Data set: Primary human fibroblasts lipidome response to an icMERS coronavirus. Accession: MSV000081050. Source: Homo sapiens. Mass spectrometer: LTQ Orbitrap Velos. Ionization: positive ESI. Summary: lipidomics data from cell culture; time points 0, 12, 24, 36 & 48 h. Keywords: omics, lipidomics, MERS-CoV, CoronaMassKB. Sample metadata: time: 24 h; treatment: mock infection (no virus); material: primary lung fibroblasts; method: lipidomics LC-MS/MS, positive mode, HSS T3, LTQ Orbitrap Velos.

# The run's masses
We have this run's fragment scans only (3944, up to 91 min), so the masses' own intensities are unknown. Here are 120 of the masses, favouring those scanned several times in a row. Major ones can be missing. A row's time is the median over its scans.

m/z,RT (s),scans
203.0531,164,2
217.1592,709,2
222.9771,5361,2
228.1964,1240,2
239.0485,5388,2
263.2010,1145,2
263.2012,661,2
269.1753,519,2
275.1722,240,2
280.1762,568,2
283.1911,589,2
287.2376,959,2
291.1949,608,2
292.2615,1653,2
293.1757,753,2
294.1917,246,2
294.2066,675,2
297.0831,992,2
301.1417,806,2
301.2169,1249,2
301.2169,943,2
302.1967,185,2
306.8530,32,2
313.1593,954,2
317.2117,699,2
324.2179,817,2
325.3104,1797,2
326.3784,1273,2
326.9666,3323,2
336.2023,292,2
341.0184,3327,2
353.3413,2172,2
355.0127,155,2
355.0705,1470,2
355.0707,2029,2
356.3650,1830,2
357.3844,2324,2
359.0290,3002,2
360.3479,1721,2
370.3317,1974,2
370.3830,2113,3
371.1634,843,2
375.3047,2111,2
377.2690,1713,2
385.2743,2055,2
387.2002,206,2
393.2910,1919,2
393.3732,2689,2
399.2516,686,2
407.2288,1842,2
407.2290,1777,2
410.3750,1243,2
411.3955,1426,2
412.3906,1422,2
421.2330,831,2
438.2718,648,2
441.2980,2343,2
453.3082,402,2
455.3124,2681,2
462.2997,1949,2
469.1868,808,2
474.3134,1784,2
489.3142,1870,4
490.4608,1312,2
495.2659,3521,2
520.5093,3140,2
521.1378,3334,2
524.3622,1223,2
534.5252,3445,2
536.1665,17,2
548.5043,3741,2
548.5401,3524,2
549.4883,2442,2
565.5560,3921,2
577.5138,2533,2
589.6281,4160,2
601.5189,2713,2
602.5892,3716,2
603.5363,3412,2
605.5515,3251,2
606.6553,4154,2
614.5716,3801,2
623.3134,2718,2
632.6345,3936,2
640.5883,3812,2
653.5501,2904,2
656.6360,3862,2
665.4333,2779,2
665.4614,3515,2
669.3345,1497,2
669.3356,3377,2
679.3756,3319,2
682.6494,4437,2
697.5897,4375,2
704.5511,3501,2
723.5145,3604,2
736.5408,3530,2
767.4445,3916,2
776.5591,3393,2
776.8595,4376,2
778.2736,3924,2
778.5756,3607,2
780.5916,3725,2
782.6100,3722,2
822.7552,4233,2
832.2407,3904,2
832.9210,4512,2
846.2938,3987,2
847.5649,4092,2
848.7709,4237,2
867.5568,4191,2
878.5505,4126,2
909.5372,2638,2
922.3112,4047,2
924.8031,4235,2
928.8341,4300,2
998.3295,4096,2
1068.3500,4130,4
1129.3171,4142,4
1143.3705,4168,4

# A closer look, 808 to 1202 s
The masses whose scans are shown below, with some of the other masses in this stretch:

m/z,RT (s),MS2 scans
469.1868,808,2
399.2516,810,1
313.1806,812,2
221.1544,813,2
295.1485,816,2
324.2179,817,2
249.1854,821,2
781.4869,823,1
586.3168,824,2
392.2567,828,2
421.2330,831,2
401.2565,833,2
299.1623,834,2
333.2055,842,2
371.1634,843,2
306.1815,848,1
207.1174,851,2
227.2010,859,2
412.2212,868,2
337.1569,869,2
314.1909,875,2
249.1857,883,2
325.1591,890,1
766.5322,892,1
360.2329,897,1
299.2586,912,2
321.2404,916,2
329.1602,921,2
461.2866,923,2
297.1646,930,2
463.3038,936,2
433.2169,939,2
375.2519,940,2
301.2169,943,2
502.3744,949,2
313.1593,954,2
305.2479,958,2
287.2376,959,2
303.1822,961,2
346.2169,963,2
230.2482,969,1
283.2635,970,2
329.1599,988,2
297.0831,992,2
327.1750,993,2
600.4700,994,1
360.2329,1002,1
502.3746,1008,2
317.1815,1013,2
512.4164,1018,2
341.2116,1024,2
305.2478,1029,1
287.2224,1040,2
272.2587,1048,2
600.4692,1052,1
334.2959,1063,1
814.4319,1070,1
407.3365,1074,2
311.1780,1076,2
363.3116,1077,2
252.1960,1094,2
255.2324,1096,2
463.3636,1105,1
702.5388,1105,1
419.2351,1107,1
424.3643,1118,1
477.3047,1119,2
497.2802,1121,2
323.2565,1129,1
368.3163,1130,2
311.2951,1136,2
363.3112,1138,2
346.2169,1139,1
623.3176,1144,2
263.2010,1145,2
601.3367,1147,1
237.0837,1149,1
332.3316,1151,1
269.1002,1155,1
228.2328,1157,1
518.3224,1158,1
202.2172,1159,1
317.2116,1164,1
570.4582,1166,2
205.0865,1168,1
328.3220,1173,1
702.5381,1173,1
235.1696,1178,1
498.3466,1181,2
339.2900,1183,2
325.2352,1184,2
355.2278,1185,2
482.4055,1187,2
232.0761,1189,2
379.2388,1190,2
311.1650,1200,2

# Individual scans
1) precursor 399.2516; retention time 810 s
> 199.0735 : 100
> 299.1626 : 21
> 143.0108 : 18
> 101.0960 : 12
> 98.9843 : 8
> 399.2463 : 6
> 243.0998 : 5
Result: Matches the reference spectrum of Tri(butoxyethyl)phosphate. Formula C18H39O7P, ion [M+H]+, structure CCCCOCCOP(=O)(OCCOCCCC)OCCOCCCC. Class: Organic phosphoric acids and derivatives.
Fragment ions:
  299.1626: C12H28O6P+ from *OP(=O)(OCCOCCCC)OCCOCCCC
  243.0998: C8H20O6P+
  199.0735: C6H16O5P+
  143.0108: C2H8O5P+
  101.0960: C6H13O+ from *CCOCCCC
  98.9843: H4O4P+

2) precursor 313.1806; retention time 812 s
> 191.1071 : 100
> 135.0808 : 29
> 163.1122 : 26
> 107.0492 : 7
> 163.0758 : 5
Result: Ion formula C20H25O3+; adduct and structure open.
Fragment ions:
  191.1071: C12H15O2+
  163.1122: C11H15O+
  163.0758: C10H11O2+
  135.0808: C9H11O+
  107.0492: C7H7O+

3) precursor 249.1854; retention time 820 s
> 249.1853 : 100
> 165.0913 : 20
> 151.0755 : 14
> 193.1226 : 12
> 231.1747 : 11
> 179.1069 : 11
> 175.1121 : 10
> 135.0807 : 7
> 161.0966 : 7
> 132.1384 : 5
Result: C16H25O2+; most likely C16H24O2 as [M+H]+. No structure assigned. Class: Organooxygen compounds.
Fragment ions:
  249.1853: C16H25O2+ precursor
  231.1747: C16H23O+ (H2O lost)
  193.1226: C12H17O2+ (C4H8 lost)
  179.1069: C11H15O2+ (C5H10 lost)
  175.1121: C12H15O+ (C4H10O lost)
  165.0913: C10H13O2+ (C6H12 lost)
  161.0966: C11H13O+ (C5H12O lost)
  151.0755: C9H11O2+ (C7H14 lost)
  135.0807: C9H11O+

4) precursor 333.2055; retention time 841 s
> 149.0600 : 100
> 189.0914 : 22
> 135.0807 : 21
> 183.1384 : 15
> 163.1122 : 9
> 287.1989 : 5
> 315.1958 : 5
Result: Ion formula C20H29O4+; adduct and structure open.
Fragment ions:
  315.1958: C20H27O3+ (H2O lost)
  189.0914: C12H13O2+
  183.1384: C11H19O2+
  163.1122: C11H15O+
  149.0600: C9H9O2+
  135.0807: C9H11O+

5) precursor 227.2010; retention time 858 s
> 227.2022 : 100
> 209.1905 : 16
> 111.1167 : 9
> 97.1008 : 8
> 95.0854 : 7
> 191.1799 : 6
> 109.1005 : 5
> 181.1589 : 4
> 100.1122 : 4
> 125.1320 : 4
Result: C14H27O2+; most likely C14H26O2 as [M+H]+. No structure assigned.
Fragment ions:
  227.2022: C14H27O2+ precursor
  209.1905: C14H25O+ (H2O lost)
  191.1799: C14H23+ (2 H2O lost)
  181.1589: C12H21O+ (C2H6O lost)
  125.1320: C9H17+
  111.1167: C8H15+
  109.1005: C8H13+
  97.1008: C7H13+
  95.0854: C7H11+

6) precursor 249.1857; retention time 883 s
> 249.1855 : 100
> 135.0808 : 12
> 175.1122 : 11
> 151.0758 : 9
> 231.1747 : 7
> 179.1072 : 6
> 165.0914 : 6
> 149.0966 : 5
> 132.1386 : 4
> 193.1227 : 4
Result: C16H25O2+; most likely C16H24O2 as [M+H]+. No structure assigned.
Fragment ions:
  249.1855: C16H25O2+ precursor
  231.1747: C16H23O+ (H2O lost)
  193.1227: C12H17O2+ (C4H8 lost)
  179.1072: C11H15O2+ (C5H10 lost)
  175.1122: C12H15O+ (C4H10O lost)
  165.0914: C10H13O2+ (C6H12 lost)
  151.0758: C9H11O2+ (C7H14 lost)
  149.0966: C10H13O+
  135.0808: C9H11O+

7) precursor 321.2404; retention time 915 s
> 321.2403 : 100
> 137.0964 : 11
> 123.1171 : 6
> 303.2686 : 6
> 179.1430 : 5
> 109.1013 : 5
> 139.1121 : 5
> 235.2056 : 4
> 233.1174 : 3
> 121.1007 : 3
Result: Ion formula C18H34NaO3+; adduct and structure open. Another ion of the same compound would help confirm this.
Fragment ions:
  321.2403: C18H34NaO3+ precursor
  235.2056: C16H27O+
  179.1430: C12H19O+
  139.1121: C9H15O+
  137.0964: C9H13O+
  123.1171: C9H15+
  121.1007: C9H13+
  109.1013: C8H13+

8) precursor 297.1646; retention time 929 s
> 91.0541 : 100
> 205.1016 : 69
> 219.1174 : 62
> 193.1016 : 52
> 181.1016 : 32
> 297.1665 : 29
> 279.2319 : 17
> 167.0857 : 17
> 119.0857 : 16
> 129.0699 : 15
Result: Ion formula C23H21+; adduct and structure open.
Fragment ions:
  297.1665: C23H21+ precursor
  219.1174: C17H15+ (C6H6 lost)
  205.1016: C16H13+ (C7H8 lost)
  193.1016: C15H13+
  181.1016: C14H13+
  167.0857: C13H11+
  129.0699: C10H9+
  119.0857: C9H11+
  91.0541: C7H7+

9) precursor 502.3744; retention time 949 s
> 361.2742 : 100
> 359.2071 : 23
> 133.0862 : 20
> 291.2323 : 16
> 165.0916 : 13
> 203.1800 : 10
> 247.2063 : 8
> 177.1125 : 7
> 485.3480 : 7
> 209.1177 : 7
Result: Fragments with one fitting formula: 165.0916 C10H13O2+, 133.0862 C6H13O3+. No formula scored well. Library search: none.

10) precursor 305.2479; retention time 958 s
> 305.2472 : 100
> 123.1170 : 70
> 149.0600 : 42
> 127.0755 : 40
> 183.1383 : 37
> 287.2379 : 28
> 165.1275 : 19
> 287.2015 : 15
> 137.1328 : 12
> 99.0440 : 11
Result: Ion formula C20H33O2+; adduct and structure open.
Fragment ions:
  305.2472: C20H33O2+ precursor
  287.2379: C20H31O+ (H2O lost)
  183.1383: C11H19O2+
  165.1275: C11H17O+
  149.0600: C9H9O2+
  137.1328: C10H17+
  127.0755: C7H11O2+
  123.1170: C9H15+
  99.0440: C5H7O2+

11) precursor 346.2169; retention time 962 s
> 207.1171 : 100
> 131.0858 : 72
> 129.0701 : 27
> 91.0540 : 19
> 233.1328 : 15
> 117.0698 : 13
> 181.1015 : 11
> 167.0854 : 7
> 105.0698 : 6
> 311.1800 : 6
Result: Tentative composition C24H28NO+.
Fragment ions:
  311.1800: C24H23+ (H2O + NH3 lost)
  233.1328: C18H17+
  207.1171: C16H15+
  181.1015: C14H13+
  167.0854: C13H11+
  131.0858: C10H11+
  129.0701: C10H9+
  117.0698: C9H9+
  105.0698: C8H9+
  91.0540: C7H7+

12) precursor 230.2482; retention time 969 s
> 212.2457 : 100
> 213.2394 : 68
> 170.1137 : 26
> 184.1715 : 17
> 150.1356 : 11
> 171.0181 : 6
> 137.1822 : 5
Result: Ion formula C14H32NO+; adduct and structure open. Some main peaks are unassigned, so the spectrum may be mixed.

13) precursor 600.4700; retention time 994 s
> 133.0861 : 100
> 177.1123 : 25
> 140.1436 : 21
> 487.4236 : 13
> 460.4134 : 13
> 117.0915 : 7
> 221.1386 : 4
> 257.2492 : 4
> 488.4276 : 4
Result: Ion formula C30H66NO10+; adduct and structure open. Class: Organooxygen compounds.
Fragment ions:
  221.1386: C10H21O5+
  177.1123: C8H17O4+
  133.0861: C6H13O3+
  117.0915: C6H13O2+

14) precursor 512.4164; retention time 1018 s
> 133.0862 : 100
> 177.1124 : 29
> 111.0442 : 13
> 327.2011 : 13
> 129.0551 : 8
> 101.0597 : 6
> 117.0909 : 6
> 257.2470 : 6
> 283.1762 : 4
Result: C26H58NO8+; most likely C26H54O8 as [M+NH4]+. No structure assigned. Class: Organooxygen compounds.
Fragment ions:
  327.2011: C14H31O8+
  283.1762: C12H27O7+
  257.2470: C16H33O2+
  177.1124: C8H17O4+
  133.0862: C6H13O3+
  129.0551: C6H9O3+
  117.0909: C6H13O2+
  111.0442: C6H7O2+
  101.0597: C5H9O2+
Chance of each structure for C26H54O8 [M+NH4]+:
  Dodecylheptaglycol, CCCCCCCCCCCCOCCOCCOCCOCCOCCOCCOCCO: 0.25
  CCCCCCCCCCC(C)OCCOCCOCCOCCOCCOCCOCCO (in silico): 0.04
  CCCCCCCC(CCCC)OCCOCCOCCOCCOCCOCCOCCO: 0.04
  something else: 0.67

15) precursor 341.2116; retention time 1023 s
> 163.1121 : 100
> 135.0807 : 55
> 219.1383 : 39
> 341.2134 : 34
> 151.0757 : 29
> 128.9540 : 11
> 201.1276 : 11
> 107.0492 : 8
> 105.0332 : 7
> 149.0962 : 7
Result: Ion formula C22H29O3+; adduct and structure open.
Fragment ions:
  341.2134: C22H29O3+ precursor
  219.1383: C14H19O2+
  201.1276: C14H17O+
  163.1121: C11H15O+
  151.0757: C9H11O2+
  149.0962: C10H13O+
  135.0807: C9H11O+
  107.0492: C7H7O+
  105.0332: C7H5O+

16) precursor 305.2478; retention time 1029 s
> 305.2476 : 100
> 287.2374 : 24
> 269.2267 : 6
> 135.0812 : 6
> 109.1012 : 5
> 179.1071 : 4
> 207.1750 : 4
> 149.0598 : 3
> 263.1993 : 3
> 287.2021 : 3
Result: C20H33O2+; most likely C20H32O2 as [M+H]+. No structure assigned. Class: Prenol lipids.
Fragment ions:
  305.2476: C20H33O2+ precursor
  287.2374: C20H31O+ (H2O lost)
  269.2267: C20H29+ (2 H2O lost)
  207.1750: C14H23O+ (C6H10O lost)
  179.1071: C11H15O2+
  149.0598: C9H9O2+
  135.0812: C9H11O+
  109.1012: C8H13+

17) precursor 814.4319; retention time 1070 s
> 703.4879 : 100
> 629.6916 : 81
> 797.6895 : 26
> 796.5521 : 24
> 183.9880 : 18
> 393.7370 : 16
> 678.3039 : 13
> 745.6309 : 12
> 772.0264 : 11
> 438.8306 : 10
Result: Ion formula C51H60NO8+; adduct and structure open. A better scan would help confirm this. Some main peaks are unassigned, so the spectrum may be mixed.

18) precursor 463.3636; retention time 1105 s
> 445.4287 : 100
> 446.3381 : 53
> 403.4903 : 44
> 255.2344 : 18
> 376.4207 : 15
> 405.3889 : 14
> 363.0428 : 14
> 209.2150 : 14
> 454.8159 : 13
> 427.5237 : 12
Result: Losses from the precursor: NH3 to 446.3381. No formula scored well. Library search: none.

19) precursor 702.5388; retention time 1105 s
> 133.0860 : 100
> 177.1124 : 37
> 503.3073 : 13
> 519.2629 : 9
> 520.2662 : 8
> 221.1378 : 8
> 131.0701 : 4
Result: C35H76NO12+; most likely C35H72O12 as [M+NH4]+. No structure assigned. Class: Organooxygen compounds.
Fragment ions:
  503.3073: C22H47O12+
  221.1378: C10H21O5+
  177.1124: C8H17O4+
  133.0860: C6H13O3+
  131.0701: C6H11O3+
Chance of each structure for C35H72O12 [M+NH4]+:
  CCCCCCCCCCCCCOCCOCCOCCOCCOCCOCCOCCOCCOCCOCCOCCO: 0.13
  CC(C)CCCCCCCCCCOCCOCCOCCOCCOCCOCCOCCOCCOCCOCCOCCO: 0.11
  something else: 0.76

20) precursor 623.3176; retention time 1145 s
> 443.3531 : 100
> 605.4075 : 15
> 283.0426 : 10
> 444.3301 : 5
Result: Ion formula C27H53NaO12P+; adduct and structure open. A better scan would help confirm this.

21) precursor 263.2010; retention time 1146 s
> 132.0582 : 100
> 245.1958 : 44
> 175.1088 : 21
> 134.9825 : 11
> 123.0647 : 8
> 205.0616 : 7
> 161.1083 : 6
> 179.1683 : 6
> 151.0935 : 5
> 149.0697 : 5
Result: Ion formula C17H27O2+; adduct and structure open. A better scan would help confirm this.

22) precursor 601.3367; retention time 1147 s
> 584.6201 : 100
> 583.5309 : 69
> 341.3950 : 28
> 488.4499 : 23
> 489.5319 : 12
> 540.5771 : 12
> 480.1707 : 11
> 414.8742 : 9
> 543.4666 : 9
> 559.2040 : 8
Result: Tentative composition C27H54O12P+. Another ion of the same compound would help confirm this. Some main peaks are unassigned, so the spectrum may be mixed.

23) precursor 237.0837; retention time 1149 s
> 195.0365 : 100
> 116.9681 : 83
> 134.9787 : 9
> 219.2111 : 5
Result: Reads as inorganic or metal-containing ion.

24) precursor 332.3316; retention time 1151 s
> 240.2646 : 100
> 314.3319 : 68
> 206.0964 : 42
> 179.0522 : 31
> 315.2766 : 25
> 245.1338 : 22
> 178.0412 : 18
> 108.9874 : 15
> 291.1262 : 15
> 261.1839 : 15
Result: Tentative composition C23H42N+. Some main peaks are unassigned, so the spectrum may be mixed.

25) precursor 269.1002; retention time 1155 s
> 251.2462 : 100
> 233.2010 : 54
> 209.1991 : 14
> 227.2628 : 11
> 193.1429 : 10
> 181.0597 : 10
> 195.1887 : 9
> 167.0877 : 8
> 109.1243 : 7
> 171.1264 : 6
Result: No formula scored well. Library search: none.

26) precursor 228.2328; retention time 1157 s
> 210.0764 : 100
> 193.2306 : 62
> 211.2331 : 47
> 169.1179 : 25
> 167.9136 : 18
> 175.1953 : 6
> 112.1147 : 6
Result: Tentative composition C14H30NO+. A better scan would help confirm this. Some main peaks are unassigned, so the spectrum may be mixed.

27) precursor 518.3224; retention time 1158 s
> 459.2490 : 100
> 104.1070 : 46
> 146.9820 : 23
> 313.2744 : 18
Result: C24H50NO7P, seen as [M+Na]+: LPC 16:0.
Fragment ions:
  459.2490: C21H41NaO7P+ (C3H9N lost)
  313.2744: C19H37O3+
  146.9820: C2H5NaO4P+
  104.1070: C5H14NO+

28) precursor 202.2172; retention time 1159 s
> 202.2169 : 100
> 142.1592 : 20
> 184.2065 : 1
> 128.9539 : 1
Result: C12H28NO+; most likely C12H27NO as [M+H]+. No structure assigned.
Fragment ions:
  202.2169: C12H28NO+ precursor
  184.2065: C12H26N+ (H2O lost)
  142.1592: C9H20N+ (C3H8O lost)

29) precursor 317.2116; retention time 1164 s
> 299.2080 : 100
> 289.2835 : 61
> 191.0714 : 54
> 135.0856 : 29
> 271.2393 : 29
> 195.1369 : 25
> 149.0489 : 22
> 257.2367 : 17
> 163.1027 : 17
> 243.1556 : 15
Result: Tentative composition C20H29O3+. Some main peaks are unassigned, so the spectrum may be mixed.

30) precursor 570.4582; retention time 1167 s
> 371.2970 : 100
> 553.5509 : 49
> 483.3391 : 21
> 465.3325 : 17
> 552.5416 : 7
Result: Tentative composition C29H64NO9+. A better scan would help confirm this.

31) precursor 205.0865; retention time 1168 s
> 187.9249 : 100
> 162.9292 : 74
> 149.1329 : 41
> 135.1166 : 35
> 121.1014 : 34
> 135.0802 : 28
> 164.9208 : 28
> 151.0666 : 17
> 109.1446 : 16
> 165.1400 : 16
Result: Reads as inorganic or metal-containing ion. A better scan would help confirm this.

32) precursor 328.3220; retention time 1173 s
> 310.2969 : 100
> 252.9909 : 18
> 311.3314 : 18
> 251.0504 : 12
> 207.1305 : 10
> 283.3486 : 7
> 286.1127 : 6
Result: Tentative composition C20H42NO2+. Some main peaks are unassigned, so the spectrum may be mixed.

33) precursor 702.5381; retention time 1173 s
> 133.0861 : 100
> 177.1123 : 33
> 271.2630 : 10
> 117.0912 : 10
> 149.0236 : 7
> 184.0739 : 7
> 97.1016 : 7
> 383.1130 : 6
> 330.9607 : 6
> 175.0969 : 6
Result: C35H76NO12+; most likely C35H72O12 as [M+NH4]+. No structure assigned. Class: Organooxygen compounds.
Fragment ions:
  271.2630: C17H35O2+
  177.1123: C8H17O4+
  175.0969: C8H15O4+
  149.0236: C8H5O3+
  133.0861: C6H13O3+
  117.0912: C6H13O2+
  97.1016: C7H13+
Chance of each structure for C35H72O12 [M+NH4]+:
  CCCCCCCCCCCCCOCCOCCOCCOCCOCCOCCOCCOCCOCCOCCOCCO: 0.20
  CC(C)CCCCCCCCCCOCCOCCOCCOCCOCCOCCOCCOCCOCCOCCOCCO: 0.11
  something else: 0.69

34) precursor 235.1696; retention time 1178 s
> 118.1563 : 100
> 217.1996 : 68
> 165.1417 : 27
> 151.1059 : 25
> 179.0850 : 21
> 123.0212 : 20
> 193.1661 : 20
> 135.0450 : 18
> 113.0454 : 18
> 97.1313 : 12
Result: Ion formula C15H23O2+; adduct and structure open. A better scan would help confirm this. Some main peaks are unassigned, so the spectrum may be mixed.

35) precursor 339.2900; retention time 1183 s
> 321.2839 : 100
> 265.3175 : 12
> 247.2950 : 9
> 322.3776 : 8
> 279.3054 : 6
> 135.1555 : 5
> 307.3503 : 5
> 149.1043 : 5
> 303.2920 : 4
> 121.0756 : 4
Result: Ion formula C21H39O3+; adduct and structure open. A better scan would help confirm this.

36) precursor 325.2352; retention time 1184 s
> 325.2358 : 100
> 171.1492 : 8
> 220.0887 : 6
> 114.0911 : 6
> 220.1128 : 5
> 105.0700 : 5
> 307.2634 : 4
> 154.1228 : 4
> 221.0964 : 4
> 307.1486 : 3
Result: Fragments with one fitting formula: 105.0700 C8H9+. No formula scored well. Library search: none.

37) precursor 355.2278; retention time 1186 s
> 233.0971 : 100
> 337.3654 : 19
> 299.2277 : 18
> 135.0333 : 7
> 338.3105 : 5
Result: Ion formula C23H31O3+; adduct and structure open. A better scan would help confirm this. Some main peaks are unassigned, so the spectrum may be mixed.

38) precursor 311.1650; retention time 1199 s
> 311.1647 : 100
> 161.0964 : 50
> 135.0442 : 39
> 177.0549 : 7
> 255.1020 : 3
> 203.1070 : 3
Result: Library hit: Avobenzone; C20H22O3; [M+H]+; C(C)(C)(C)c1ccc(C(=O)CC(=O)c2ccc(OC)cc2)cc1.
Fragment ions:
  311.1647: C20H23O3+ precursor
  255.1020: C16H15O3+ from *c1ccc(C(=O)CC(=O)c2ccc(OC)cc2)cc1
  203.1070: C13H15O2+ from *C(=O)CC(=O)c1ccc(C(C)(C)C)cc1
  177.0549: C10H9O3+ from *C(=O)CC(=O)c1ccc(OC)cc1
  161.0964: C11H13O+ from *C(=O)c1ccc(C(C)(C)C)cc1
  135.0442: C8H7O2+ methylenedioxybenzyl or methoxybenzoyl

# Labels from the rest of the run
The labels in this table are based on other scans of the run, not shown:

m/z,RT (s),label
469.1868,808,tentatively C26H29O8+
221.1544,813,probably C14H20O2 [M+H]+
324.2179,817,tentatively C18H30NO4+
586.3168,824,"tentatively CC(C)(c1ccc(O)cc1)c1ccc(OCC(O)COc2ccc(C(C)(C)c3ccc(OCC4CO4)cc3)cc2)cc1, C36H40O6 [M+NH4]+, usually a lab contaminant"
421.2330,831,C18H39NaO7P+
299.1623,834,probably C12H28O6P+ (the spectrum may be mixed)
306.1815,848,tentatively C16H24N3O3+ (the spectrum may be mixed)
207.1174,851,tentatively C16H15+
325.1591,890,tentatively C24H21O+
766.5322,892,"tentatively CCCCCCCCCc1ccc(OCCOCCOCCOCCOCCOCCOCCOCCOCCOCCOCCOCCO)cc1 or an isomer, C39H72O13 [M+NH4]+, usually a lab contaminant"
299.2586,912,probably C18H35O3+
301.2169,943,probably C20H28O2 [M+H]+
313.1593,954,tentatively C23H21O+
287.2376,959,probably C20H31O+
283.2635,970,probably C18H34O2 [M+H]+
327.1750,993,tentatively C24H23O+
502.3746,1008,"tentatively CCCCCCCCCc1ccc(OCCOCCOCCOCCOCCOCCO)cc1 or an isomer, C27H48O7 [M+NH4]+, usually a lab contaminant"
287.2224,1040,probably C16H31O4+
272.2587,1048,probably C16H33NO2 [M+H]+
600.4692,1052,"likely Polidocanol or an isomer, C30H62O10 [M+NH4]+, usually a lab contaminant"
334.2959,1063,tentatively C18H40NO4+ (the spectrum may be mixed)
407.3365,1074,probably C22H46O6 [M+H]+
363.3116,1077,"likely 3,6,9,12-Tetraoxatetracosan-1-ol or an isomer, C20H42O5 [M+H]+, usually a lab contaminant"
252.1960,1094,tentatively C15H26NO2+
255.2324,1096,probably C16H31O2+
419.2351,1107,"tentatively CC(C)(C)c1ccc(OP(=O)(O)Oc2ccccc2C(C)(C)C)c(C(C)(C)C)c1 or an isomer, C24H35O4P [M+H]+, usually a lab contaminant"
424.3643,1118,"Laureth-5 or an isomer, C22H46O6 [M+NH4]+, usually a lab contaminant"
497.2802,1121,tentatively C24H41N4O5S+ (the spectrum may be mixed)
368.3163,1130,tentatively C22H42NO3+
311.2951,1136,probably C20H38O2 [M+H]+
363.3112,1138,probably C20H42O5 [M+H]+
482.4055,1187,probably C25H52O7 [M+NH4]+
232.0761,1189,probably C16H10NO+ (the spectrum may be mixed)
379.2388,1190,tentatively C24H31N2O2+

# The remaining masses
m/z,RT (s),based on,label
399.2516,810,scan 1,"putatively Tri(butoxyethyl)phosphate, C18H39O7P [M+H]+, usually a lab contaminant"
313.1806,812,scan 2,C20H25O3+
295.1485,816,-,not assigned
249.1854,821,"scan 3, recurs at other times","probably C16H24O2 [M+H]+ (perhaps background, or a peak's tail)"
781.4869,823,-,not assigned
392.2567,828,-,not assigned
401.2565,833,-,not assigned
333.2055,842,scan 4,C20H29O4+
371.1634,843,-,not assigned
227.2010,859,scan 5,probably C14H26O2 [M+H]+
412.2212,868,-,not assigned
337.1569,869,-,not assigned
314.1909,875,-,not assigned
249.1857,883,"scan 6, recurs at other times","probably C16H24O2 [M+H]+ (perhaps background, or a peak's tail)"
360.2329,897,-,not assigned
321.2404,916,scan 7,probably C18H34NaO3+
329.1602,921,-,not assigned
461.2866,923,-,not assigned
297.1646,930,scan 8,C23H21+
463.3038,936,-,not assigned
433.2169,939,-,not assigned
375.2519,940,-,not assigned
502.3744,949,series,"likely an ethoxylated polymer, in a series 44.026 Da apart in neutral mass"
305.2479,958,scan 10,C20H33O2+
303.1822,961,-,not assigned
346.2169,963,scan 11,tentatively C24H28NO+
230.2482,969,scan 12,probably C14H32NO+ (the spectrum may be mixed)
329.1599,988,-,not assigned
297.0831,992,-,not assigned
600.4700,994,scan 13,C30H66NO10+
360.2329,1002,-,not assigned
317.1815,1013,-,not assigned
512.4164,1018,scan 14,probably C26H54O8 [M+NH4]+
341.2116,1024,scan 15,C22H29O3+
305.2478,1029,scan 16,probably C20H32O2 [M+H]+
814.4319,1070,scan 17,probably C51H60NO8+ (the spectrum may be mixed)
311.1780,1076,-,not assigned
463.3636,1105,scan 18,not assigned
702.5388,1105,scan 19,probably C35H72O12 [M+NH4]+
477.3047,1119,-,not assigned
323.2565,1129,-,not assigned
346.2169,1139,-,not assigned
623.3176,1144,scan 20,probably C27H53NaO12P+
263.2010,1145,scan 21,probably C17H27O2+
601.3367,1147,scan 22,tentatively C27H54O12P+ (the spectrum may be mixed)
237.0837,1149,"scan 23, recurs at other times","probably an inorganic or metal-containing ion (perhaps background, or a peak's tail)"
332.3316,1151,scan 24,tentatively C23H42N+ (the spectrum may be mixed)
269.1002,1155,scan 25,not assigned
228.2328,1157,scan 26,tentatively C14H30NO+ (the spectrum may be mixed)
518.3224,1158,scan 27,"putatively LPC 16:0, C24H50NO7P [M+Na]+"
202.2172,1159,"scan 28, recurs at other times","probably C12H27NO [M+H]+ (perhaps background, or a peak's tail)"
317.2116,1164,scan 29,tentatively C20H29O3+ (the spectrum may be mixed)
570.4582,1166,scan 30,tentatively C29H64NO9+
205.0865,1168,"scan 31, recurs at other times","probably an inorganic or metal-containing ion (perhaps background, or a peak's tail)"
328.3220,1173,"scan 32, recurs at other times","tentatively C20H42NO2+ (the spectrum may be mixed) (perhaps background, or a peak's tail)"
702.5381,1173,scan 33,probably C35H72O12 [M+NH4]+
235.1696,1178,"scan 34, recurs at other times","probably C15H23O2+ (the spectrum may be mixed) (perhaps background, or a peak's tail)"
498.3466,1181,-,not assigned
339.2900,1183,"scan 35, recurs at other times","probably C21H39O3+ (perhaps background, or a peak's tail)"
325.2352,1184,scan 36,not assigned
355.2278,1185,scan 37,probably C23H31O3+ (the spectrum may be mixed)
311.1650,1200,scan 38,"putatively Avobenzone, C20H22O3 [M+H]+"